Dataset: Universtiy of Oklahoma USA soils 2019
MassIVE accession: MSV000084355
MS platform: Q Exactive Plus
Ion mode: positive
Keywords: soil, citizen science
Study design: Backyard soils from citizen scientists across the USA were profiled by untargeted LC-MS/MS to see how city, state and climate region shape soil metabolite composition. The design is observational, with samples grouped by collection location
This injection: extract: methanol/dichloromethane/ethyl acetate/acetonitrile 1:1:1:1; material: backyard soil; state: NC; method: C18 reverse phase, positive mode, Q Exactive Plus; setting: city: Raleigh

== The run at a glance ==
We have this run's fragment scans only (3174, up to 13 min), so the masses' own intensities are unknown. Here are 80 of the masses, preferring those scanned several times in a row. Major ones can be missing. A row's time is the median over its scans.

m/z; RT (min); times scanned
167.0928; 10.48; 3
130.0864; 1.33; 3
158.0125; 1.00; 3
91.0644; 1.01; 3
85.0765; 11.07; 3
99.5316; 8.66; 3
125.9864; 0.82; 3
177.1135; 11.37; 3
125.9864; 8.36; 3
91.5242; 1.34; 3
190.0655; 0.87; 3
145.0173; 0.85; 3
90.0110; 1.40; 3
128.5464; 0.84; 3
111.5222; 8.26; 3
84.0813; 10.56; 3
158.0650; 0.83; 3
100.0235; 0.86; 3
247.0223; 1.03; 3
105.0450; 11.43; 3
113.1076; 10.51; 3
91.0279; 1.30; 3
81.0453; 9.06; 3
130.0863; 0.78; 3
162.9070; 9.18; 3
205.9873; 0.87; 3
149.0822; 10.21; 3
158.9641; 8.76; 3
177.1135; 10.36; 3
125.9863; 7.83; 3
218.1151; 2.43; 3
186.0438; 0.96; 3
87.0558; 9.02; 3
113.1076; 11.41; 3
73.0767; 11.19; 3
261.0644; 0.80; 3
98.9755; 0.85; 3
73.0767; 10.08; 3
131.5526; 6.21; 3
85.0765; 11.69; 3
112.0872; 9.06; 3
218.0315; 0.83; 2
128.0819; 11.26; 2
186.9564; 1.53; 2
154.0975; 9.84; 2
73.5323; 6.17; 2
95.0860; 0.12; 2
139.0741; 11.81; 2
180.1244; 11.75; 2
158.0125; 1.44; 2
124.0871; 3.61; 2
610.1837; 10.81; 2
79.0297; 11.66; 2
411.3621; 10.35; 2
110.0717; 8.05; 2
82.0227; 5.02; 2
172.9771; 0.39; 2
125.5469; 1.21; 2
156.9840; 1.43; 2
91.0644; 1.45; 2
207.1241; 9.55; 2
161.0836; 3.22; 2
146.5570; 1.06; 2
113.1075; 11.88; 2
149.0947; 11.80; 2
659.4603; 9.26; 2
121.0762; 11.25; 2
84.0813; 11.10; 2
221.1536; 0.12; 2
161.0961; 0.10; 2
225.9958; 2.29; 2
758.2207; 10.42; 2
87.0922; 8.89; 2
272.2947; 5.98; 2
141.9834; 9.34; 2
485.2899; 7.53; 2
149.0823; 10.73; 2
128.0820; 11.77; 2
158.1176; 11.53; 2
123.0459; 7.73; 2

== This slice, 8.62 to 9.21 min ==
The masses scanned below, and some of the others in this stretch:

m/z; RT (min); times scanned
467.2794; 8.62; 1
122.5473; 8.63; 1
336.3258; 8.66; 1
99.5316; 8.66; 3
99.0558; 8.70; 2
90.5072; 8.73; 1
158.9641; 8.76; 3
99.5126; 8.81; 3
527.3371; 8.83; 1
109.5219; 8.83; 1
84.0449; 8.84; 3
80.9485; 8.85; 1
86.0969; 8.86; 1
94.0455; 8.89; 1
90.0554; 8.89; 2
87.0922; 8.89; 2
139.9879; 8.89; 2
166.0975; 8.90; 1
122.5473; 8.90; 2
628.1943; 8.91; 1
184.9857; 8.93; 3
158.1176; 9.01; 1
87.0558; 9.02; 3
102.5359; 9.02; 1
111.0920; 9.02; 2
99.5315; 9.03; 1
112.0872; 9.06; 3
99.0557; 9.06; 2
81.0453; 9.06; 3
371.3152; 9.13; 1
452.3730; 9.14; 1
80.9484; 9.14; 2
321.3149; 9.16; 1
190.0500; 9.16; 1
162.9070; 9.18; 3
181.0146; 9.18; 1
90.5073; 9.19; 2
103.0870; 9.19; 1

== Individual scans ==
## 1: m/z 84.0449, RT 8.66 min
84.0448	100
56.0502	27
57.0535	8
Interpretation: Composition C4H6NO+; not identified further. A better scan would help confirm this. Estimated probability 0.98.
Peak formulas, by exact mass: 84.0448: precursor | 56.0502: C3H6N+ (CO lost)

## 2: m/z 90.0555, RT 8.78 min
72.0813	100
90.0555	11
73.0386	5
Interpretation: Ion formula probably C3H8NO2+. A better scan would help confirm this. Much of the strong signal is not assigned to this ion.

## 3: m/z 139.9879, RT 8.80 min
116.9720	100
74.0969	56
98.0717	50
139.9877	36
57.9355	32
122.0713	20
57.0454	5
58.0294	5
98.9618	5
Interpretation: Reads as inorganic or metal-containing ion. A better scan would help confirm this. Estimated probability 0.72.

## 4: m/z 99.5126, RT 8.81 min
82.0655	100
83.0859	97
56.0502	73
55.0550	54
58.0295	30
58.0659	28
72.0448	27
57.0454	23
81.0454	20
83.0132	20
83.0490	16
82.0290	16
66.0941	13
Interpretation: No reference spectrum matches. No confident formula.

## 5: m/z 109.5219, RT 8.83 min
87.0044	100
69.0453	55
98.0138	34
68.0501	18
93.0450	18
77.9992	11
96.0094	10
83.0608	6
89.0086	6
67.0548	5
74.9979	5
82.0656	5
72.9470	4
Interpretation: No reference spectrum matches. No confident formula.

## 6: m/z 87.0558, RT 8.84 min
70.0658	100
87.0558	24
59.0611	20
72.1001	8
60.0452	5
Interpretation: Composition C3H7N2O+; not identified further. A better scan would help confirm this.

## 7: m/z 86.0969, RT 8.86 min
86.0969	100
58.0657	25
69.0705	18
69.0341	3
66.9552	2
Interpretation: Likely formula C5H11N ([M+H]+, ion C5H12N+). Estimated probability 0.89.
Candidates for C5H11N [M+H]+, with the chance of each: Piperidine, C1CCNCC1, p=0.40 | 3-methylbutan-1-imine, CC(C)CC=N, p=0.10 | 2-methylbutan-1-imine, CCC(C)C=N, p=0.04 | none of these, p=0.46
Peak formulas, by exact mass: 86.0969: precursor | 69.0705: C5H9+ (NH3 lost) | 58.0657: C3H8N+ (C2H4 lost)

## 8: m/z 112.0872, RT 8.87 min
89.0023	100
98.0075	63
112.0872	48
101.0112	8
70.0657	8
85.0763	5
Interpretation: Likely formula C5H9N3 ([M+H]+, ion C5H10N3+). Much of the strong signal is not assigned to this ion.

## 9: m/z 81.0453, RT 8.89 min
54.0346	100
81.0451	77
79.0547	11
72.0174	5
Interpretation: Likely formula C4H4N2 ([M+H]+, ion C4H5N2+). A better scan would help confirm this. Estimated probability 0.90.
Candidates for C4H4N2 [M+H]+, with the chance of each: Pyrimidine, c1cncnc1, p=0.14 | Pyrazine, c1cnccn1, p=0.10 | Pyridazine, c1ccnnc1, p=0.03 | none of these, p=0.73
Peak formulas, by exact mass: 81.0451: precursor | 54.0346: C3H4N+ (HCN lost)

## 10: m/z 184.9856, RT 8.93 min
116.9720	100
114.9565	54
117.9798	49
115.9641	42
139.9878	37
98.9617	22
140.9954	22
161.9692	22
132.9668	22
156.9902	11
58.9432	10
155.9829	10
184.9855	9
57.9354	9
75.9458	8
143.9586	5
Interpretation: Reads as inorganic or metal-containing ion. Estimated probability 0.80.

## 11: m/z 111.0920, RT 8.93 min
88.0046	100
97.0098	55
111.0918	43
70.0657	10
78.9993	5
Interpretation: Composition C6H11N2+; not identified further. A better scan would help confirm this. Much of the strong signal is not assigned to this ion.

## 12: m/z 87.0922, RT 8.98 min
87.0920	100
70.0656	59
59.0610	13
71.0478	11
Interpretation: Likely formula C4H10N2 ([M+H]+, ion C4H11N2+). Estimated probability 0.85.
Peak formulas, by exact mass: 87.0920: precursor | 70.0656: C4H8N+ (NH3 lost) | 59.0610: C2H7N2+ (C2H4 lost)

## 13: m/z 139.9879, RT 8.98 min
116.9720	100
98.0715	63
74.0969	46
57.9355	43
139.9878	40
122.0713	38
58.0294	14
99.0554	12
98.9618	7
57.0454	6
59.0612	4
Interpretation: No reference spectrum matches. No confident formula.

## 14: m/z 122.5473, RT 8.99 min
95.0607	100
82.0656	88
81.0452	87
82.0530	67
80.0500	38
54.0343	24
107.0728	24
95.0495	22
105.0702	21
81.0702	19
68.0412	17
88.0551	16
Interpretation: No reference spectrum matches. No confident formula.

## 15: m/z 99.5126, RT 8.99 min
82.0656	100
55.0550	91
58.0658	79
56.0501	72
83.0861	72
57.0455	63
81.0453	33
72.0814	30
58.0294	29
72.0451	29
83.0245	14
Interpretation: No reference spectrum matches. No confident formula.

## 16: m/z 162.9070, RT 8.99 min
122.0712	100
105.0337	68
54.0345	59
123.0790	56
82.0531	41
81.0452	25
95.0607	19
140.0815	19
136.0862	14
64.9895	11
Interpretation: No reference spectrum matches. No confident formula.

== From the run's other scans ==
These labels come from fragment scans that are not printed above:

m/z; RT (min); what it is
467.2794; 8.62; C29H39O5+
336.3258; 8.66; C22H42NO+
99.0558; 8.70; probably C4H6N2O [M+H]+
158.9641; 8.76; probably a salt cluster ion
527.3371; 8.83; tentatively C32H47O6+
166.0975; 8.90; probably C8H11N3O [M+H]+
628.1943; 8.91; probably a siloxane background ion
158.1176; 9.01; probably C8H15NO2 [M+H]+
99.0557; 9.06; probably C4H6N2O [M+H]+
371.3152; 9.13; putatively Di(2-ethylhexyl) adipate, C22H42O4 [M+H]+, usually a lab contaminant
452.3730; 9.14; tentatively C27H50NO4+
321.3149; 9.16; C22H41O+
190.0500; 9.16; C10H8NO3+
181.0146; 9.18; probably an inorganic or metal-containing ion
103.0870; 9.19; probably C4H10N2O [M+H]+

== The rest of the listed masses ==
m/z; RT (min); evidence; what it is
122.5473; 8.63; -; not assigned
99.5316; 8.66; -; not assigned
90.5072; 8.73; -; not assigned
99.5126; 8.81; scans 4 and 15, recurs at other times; not assigned (perhaps background, or a peak's tail)
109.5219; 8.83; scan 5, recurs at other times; not assigned (perhaps background, or a peak's tail)
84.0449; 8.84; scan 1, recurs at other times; probably C4H6NO+ (perhaps background, or a peak's tail)
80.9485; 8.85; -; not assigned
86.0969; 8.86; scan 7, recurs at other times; probably C5H11N [M+H]+ (perhaps background, or a peak's tail)
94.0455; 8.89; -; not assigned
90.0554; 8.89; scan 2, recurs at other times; tentatively C3H8NO2+ (the spectrum may be mixed) (perhaps background, or a peak's tail)
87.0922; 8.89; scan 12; probably C4H10N2 [M+H]+
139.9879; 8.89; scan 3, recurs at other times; probably an inorganic or metal-containing ion (perhaps background, or a peak's tail)
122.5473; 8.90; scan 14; not assigned
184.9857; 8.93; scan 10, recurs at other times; probably an inorganic or metal-containing ion (perhaps background, or a peak's tail)
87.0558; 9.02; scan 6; probably C3H7N2O+
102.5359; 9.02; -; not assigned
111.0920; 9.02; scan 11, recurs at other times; probably C6H11N2+ (the spectrum may be mixed) (perhaps background, or a peak's tail)
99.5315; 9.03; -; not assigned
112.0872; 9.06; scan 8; probably C5H9N3 [M+H]+ (the spectrum may be mixed)
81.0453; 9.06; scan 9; probably C4H4N2 [M+H]+
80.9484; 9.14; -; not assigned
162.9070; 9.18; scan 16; not assigned
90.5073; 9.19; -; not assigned